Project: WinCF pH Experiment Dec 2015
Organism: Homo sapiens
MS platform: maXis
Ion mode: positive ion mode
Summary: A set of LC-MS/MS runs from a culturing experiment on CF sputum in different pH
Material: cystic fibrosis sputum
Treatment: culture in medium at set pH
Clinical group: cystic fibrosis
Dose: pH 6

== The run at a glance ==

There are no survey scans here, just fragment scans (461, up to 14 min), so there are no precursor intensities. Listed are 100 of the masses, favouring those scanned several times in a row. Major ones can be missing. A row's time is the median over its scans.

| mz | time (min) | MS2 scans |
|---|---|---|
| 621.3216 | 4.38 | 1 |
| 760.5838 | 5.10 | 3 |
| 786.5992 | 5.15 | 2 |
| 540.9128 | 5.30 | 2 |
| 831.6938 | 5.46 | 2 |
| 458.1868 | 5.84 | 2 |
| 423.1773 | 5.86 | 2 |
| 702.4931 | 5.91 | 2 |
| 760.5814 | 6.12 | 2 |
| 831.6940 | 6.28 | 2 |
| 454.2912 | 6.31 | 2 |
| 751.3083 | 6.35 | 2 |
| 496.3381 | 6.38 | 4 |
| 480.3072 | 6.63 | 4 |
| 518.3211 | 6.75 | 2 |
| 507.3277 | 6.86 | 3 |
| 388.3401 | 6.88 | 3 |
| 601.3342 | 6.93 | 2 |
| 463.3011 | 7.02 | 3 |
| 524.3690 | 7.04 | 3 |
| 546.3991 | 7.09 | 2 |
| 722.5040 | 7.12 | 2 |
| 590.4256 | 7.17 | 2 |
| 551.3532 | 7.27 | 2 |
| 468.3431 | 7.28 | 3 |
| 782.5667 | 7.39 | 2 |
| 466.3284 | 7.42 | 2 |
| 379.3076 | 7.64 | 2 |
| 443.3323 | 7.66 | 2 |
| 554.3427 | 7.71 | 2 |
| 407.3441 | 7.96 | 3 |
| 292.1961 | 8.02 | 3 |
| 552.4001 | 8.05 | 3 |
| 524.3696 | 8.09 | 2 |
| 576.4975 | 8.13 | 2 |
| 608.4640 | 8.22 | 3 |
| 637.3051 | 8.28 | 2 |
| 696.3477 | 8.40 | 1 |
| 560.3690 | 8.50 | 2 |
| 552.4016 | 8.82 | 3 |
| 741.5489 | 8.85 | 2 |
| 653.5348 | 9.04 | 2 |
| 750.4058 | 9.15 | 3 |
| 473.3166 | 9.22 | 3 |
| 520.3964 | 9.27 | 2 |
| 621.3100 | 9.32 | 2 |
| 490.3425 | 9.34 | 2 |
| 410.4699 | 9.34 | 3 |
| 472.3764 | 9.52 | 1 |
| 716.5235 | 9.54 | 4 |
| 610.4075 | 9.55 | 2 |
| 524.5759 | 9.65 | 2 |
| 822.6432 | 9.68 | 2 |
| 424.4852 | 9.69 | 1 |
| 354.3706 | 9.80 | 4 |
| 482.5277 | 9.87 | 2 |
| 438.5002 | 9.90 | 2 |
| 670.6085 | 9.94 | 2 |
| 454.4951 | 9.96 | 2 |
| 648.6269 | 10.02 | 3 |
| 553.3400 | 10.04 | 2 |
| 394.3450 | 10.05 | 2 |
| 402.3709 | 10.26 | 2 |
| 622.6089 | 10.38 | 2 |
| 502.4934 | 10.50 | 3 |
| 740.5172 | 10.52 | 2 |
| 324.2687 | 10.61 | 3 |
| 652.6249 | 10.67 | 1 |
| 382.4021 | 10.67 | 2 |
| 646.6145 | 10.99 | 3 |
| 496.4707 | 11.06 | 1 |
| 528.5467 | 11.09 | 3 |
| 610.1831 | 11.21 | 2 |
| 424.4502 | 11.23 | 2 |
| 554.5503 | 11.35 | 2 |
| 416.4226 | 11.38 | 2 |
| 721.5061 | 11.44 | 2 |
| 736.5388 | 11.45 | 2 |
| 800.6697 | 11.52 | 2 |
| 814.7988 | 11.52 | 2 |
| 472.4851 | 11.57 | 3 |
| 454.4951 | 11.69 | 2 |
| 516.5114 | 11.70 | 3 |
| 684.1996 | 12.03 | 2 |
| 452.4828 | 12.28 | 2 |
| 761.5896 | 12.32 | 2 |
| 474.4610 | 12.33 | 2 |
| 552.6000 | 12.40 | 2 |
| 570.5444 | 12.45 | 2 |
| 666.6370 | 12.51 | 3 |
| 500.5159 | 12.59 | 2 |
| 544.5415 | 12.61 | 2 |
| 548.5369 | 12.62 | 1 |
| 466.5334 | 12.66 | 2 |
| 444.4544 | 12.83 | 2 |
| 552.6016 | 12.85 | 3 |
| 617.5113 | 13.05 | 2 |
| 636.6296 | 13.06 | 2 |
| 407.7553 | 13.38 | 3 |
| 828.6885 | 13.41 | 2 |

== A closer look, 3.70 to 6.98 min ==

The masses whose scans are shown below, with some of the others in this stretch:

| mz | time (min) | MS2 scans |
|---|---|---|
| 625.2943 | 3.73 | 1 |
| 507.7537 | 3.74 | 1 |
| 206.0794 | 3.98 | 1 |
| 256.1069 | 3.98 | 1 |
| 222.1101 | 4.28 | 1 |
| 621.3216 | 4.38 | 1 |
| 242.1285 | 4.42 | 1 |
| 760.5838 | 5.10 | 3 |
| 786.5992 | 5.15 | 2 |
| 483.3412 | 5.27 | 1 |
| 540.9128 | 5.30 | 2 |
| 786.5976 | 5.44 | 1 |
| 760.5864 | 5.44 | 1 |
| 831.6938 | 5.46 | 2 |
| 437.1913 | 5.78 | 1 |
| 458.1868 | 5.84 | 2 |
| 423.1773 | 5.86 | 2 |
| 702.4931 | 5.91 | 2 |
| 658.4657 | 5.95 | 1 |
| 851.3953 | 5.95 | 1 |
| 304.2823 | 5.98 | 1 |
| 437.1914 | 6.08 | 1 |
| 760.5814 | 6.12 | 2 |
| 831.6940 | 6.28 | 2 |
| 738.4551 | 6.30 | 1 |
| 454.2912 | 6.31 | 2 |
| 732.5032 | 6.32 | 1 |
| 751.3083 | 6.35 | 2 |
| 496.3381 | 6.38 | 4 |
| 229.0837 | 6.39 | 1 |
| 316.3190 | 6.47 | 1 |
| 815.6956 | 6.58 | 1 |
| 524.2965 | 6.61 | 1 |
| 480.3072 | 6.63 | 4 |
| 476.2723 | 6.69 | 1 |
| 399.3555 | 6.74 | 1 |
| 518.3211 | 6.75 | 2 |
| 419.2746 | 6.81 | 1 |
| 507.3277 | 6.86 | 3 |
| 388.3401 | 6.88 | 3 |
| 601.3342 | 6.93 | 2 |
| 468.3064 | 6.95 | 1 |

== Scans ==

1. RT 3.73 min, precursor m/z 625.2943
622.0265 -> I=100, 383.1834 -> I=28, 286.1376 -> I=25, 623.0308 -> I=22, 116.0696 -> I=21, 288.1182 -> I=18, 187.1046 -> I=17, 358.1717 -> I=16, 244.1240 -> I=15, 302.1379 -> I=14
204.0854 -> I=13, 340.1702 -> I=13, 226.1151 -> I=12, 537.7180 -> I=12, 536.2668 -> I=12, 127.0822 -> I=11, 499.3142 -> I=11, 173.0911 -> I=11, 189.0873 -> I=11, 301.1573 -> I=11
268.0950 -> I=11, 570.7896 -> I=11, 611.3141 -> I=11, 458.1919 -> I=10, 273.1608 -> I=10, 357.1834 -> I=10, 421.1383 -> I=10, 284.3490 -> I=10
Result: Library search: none. No formula scored well. By mass alone: 173.0911 C7H13N2O3+, 116.0696 C5H10NO2+.

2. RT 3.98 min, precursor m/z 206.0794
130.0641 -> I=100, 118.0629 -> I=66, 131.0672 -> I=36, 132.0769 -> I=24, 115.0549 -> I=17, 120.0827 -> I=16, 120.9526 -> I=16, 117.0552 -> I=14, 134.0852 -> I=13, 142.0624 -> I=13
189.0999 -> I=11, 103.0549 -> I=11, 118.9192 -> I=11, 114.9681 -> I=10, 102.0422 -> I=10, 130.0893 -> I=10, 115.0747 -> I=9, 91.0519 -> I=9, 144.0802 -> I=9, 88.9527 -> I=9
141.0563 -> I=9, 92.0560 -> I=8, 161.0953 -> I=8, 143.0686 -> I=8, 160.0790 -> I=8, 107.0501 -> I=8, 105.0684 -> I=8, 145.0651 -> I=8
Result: Likely Indolelactic acid, O=C(O)C(O)Cc1c[nH]c2ccccc12 (C11H11NO3, [M+H]+).

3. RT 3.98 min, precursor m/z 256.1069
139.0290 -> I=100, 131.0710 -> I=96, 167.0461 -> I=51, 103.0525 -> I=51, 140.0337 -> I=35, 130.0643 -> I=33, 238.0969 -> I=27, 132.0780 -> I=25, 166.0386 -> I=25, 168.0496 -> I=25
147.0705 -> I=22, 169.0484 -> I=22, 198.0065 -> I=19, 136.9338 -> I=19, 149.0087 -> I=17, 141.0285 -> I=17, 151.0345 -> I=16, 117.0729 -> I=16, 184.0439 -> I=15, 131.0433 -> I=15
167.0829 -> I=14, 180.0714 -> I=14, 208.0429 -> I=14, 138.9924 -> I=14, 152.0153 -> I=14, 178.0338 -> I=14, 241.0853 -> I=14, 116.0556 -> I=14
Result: Best ion formula, uncertain: C13H19ClNO2+. Much of the strong signal is not assigned to this ion.

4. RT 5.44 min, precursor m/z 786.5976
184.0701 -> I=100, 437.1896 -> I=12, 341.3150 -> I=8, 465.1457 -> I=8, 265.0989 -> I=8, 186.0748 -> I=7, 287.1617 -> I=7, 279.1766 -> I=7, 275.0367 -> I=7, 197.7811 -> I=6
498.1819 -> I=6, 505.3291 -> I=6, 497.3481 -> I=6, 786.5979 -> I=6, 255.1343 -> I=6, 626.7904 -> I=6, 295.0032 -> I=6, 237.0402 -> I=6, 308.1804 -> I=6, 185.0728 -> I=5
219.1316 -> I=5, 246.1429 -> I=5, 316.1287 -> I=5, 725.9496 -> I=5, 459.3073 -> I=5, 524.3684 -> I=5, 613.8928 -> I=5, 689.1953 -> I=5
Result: Best ion formula, uncertain: C44H85NO8P+.

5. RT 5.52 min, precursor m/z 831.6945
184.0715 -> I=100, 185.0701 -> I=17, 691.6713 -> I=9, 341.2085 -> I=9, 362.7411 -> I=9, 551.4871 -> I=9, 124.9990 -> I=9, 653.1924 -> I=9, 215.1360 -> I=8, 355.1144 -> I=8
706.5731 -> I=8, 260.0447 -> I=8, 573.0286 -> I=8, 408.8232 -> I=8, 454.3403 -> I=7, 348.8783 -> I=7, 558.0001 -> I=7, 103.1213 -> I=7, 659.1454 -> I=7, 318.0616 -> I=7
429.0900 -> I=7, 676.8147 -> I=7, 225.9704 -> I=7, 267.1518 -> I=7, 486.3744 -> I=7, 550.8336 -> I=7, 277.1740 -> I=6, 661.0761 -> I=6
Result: A weak lead: SM 42:1;O3, C47H95N2O7P, [M+H]+. A better scan would help confirm this. (p = 0.57).
Fragment ions:
  124.9990: C2H6O4P+
  185.0701: C11H9N2O+
  551.4871: C30H68N2O4P+
  691.6713: C44H87N2O3+
  706.5731: C39H81NO7P+

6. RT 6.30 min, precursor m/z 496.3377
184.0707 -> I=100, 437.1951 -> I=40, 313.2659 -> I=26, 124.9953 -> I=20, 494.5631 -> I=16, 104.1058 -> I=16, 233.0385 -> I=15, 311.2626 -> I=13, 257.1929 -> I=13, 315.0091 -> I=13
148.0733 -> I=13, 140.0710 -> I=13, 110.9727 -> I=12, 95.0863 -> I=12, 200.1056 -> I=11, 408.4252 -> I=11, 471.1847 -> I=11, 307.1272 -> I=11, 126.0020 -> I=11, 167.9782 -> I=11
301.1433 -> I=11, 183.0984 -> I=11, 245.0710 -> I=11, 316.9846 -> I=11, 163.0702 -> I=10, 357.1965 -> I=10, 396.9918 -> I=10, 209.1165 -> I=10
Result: Best ion formula, uncertain: C24H51NO7P+.

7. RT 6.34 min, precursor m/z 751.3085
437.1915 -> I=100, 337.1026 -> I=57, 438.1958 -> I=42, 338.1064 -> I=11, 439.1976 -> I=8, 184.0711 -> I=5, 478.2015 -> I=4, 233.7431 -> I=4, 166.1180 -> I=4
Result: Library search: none. No formula scored well.

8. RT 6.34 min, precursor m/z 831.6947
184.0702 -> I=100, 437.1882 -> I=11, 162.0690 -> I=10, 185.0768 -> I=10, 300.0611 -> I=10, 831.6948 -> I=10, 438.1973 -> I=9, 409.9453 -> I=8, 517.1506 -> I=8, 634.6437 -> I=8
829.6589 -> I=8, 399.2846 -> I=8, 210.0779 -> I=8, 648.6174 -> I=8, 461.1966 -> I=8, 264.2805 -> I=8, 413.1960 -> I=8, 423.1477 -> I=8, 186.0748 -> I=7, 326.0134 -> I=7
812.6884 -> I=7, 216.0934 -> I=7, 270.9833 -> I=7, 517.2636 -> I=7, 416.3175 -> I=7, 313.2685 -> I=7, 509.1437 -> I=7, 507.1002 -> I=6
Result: Best ion formula, uncertain: C47H96N2O7P+. A better scan would help confirm this.

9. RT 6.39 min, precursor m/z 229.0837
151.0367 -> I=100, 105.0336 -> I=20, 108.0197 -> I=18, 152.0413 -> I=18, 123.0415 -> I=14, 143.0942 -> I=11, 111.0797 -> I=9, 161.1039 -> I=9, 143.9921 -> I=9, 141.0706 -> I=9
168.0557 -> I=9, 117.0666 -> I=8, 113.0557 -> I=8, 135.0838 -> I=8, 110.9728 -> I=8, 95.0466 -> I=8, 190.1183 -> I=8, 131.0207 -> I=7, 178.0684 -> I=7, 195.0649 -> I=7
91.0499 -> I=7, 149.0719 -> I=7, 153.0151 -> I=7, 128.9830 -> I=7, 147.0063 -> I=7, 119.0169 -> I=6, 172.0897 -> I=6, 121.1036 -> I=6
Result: Composition C14H13O3+; not identified further. Much of the strong signal is not assigned to this ion.

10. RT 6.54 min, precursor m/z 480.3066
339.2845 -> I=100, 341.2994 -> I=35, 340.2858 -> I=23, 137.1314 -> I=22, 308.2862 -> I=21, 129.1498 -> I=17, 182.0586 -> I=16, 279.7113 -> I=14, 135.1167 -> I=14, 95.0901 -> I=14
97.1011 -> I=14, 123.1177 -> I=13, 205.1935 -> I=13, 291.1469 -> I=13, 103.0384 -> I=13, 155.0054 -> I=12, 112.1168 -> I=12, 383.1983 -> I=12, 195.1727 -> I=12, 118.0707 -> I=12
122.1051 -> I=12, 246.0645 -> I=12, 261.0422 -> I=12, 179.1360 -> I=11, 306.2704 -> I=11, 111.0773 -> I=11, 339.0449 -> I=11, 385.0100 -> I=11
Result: Best ion formula, uncertain: C23H47NO7P+.

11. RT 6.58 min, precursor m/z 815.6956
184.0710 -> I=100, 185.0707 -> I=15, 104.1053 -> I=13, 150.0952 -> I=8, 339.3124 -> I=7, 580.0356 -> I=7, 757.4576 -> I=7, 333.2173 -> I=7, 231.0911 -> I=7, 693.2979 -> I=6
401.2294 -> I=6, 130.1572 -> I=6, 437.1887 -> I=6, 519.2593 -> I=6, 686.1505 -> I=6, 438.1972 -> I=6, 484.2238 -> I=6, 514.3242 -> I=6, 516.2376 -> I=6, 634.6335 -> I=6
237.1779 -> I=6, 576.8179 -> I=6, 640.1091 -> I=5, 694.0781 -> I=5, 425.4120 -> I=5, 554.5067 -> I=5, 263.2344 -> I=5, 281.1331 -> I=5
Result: Fragments are those of a sphingomyelin. Mass fits SM 42:1;O2, C47H95N2O6P, as [M+H]+.
Fragment ions:
  263.2344: C18H31O+
  425.4120: C31H53+

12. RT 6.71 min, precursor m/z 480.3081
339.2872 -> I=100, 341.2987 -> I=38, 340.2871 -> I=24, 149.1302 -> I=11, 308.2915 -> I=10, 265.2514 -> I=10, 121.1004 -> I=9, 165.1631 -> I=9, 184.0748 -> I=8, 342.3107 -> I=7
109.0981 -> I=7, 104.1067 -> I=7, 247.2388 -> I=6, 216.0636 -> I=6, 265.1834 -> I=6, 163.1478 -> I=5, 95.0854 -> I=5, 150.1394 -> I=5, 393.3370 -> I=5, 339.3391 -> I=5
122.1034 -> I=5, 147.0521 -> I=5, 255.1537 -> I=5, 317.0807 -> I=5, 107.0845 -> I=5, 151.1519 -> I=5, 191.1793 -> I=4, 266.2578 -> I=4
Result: Best ion formula, uncertain: C23H47NO7P+. (p = 0.86).
Fragment ions:
  95.0854: C7H11+
  104.1067: C5H14NO+
  107.0845: C8H11+
  121.1004: C9H13+
  163.1478: C12H19+
  165.1631: C12H21+
  191.1793: C14H23+
  265.2514: C18H33O+
  308.2915: C20H38NO+
  339.2872: C21H39O3+

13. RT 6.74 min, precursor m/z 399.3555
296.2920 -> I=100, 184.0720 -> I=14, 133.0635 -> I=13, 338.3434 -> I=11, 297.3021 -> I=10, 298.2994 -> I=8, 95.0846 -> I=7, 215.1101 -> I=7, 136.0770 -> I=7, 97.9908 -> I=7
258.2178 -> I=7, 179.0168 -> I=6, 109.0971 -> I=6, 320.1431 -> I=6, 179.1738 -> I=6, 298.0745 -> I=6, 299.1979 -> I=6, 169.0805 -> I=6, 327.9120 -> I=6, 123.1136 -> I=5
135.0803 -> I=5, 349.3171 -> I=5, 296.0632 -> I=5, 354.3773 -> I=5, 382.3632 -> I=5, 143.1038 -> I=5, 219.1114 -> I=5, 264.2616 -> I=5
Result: Ion C23H47N2O3+, likely [M+H]+ of C23H46N2O3; structure open. (p = 0.90). Likely class: Carboxylic acids and derivatives.
Fragment ions:
  95.0846: C7H11+
  133.0635: C9H9O+
  135.0803: C9H11O+
  296.2920: C19H38NO+
Ranked candidates for C23H46N2O3 [M+H]+:
  pendecamaine, CCCCCCCCCCCCCCCC(=O)NCCC[N+](C)(C)CC(=O)[O-] (49%)
  not listed (51%)

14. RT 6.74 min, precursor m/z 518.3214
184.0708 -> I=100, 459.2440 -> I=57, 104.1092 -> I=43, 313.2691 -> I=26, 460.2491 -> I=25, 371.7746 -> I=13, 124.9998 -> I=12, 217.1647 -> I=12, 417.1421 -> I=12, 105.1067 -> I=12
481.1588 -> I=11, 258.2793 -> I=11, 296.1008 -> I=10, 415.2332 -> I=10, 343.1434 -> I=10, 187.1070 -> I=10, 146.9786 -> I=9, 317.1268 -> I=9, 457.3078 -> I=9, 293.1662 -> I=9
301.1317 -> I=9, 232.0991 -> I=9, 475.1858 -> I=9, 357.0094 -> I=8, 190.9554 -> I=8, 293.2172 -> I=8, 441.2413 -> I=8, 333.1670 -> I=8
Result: Best ion formula, uncertain: C24H50NNaO7P+. A better scan would help confirm this. (p = 0.82).
Fragment ions:
  258.2793: C16H36NO+
  459.2440: C21H41NaO7P+ loss of C3H9N

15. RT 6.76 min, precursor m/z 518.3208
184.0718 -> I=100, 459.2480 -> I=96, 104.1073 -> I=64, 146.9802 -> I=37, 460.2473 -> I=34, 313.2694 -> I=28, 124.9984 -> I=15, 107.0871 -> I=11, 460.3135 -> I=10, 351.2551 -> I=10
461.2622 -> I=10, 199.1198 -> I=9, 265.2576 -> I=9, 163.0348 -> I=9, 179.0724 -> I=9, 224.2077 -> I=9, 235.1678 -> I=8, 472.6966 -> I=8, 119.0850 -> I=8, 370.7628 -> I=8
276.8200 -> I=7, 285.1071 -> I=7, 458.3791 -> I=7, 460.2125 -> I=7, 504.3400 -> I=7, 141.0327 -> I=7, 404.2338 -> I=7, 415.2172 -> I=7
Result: Composition C24H50NNaO7P+; not identified further. (p = 0.97).
Fragment ions:
  104.1073: C5H14NO+
  119.0850: C9H11+
  146.9802: C2H5NaO4P+
  235.1678: C15H23O2+
  285.1071: C10H22O7P+
  459.2480: C21H41NaO7P+ loss of C3H9N
  460.3135: C22H48NNaO5P+ loss of C2H2O2
  461.2622: C21H43NaO7P+ loss of C3H7N

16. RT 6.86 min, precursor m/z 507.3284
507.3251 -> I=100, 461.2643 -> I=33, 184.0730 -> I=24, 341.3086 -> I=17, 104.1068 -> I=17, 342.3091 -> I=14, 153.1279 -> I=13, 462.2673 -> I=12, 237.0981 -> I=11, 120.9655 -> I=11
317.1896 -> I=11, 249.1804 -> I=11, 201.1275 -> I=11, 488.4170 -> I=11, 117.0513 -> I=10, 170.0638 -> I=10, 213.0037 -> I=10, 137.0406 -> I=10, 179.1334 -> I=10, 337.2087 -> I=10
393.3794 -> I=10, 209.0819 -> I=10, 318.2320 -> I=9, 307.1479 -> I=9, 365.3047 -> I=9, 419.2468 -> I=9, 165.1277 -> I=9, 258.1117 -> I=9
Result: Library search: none. No formula scored well. By mass alone: 165.1277 C11H17O+, 153.1279 C10H17O+, 104.1068 C5H14NO+. Possible markers: 104.1068 (choline).

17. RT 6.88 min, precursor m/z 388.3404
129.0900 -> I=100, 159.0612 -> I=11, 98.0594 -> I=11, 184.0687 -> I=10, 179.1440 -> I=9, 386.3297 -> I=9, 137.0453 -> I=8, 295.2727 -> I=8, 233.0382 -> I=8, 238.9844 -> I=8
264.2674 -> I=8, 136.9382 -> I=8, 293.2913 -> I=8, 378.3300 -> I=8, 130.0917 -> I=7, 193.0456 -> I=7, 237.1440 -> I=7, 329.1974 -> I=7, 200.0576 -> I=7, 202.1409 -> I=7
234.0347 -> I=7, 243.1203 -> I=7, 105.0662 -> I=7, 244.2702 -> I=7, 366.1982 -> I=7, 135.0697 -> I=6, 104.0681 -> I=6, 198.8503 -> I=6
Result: Best ion formula, uncertain: C22H46NO4+. (p = 0.69).
Fragment ions:
  98.0594: C5H8NO+
  129.0900: C7H13O2+

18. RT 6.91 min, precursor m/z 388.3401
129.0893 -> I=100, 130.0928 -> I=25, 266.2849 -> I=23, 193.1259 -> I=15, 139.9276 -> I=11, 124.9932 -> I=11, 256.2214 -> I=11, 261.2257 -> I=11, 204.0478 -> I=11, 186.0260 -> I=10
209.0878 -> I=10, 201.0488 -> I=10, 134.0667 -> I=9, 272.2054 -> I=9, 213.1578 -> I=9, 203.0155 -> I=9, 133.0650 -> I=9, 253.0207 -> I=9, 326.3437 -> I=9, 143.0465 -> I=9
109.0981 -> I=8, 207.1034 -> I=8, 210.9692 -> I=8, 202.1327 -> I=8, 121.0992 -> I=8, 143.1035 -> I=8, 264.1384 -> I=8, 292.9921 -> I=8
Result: Best ion formula, uncertain: C22H46NO4+. (p = 0.82).
Fragment ions:
  129.0893: C7H13O2+
  133.0650: C9H9O+
  266.2849: C18H36N+

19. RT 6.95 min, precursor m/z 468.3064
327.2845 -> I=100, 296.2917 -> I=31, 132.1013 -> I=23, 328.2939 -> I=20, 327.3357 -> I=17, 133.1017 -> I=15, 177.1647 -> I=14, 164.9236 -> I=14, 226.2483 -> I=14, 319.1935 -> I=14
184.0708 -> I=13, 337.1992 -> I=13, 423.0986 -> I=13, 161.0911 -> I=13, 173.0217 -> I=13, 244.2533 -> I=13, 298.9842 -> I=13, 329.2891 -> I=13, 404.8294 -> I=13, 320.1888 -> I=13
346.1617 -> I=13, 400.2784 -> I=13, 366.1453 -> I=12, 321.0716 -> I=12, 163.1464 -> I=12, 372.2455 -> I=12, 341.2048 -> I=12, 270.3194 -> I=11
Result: Best ion formula, uncertain: C22H47NO7P+.

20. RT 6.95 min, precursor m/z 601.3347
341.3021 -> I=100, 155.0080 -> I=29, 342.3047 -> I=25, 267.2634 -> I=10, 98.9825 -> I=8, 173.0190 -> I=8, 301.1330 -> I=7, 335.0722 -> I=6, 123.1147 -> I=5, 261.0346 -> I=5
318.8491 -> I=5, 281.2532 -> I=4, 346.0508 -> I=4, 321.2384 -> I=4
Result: A weak lead: LPI 18:0, C27H53O12P, [M+H]+. A better scan would help confirm this. (p = 0.60).
Fragment ions:
  261.0346: C6H14O9P+
  335.0722: C9H20O11P+
  341.3021: C21H41O3+

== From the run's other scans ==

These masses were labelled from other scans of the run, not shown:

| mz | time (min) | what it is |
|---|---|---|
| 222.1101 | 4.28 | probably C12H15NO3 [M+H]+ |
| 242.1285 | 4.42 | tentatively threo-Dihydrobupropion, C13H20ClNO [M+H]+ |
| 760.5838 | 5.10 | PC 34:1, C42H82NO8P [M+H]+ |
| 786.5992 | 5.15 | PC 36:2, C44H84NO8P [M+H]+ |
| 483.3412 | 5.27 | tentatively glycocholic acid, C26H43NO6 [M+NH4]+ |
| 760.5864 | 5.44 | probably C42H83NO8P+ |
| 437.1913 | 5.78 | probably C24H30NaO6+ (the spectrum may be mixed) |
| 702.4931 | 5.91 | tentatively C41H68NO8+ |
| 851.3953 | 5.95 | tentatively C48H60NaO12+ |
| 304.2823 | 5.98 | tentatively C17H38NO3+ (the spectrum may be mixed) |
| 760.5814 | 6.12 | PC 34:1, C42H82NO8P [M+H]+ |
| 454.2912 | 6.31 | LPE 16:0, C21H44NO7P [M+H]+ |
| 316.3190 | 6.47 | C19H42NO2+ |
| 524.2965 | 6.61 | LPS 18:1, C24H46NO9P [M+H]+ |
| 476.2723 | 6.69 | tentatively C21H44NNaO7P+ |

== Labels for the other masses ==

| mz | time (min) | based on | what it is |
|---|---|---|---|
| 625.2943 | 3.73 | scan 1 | unknown |
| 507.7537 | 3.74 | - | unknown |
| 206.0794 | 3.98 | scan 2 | likely Indolelactic acid, C11H11NO3 [M+H]+ |
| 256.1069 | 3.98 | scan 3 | tentatively C13H19ClNO2+ (the spectrum may be mixed) |
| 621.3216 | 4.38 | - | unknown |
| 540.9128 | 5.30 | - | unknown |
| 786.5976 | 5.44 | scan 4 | tentatively C44H85NO8P+ |
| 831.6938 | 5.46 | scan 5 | tentatively SM 42:1;O3, C47H95N2O7P [M+H]+ |
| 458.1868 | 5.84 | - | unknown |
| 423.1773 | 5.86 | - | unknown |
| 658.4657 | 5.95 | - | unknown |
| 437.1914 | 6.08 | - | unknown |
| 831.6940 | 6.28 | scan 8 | tentatively C47H96N2O7P+ |
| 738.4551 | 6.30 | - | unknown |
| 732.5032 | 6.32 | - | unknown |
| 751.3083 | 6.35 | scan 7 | unknown |
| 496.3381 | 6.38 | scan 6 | tentatively C24H51NO7P+ |
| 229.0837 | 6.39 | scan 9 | probably C14H13O3+ (the spectrum may be mixed) |
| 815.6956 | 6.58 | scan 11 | SM 42:1;O2, C47H95N2O6P [M+H]+ |
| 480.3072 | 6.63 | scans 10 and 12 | tentatively C23H47NO7P+ |
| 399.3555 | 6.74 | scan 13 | probably C23H46N2O3 [M+H]+ |
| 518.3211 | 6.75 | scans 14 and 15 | tentatively C24H50NNaO7P+ |
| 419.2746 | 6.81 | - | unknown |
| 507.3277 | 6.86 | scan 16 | unknown |
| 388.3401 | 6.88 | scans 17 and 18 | tentatively C22H46NO4+ |
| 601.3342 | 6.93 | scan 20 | tentatively LPI 18:0, C27H53O12P [M+H]+ |
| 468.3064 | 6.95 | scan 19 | tentatively C22H47NO7P+ |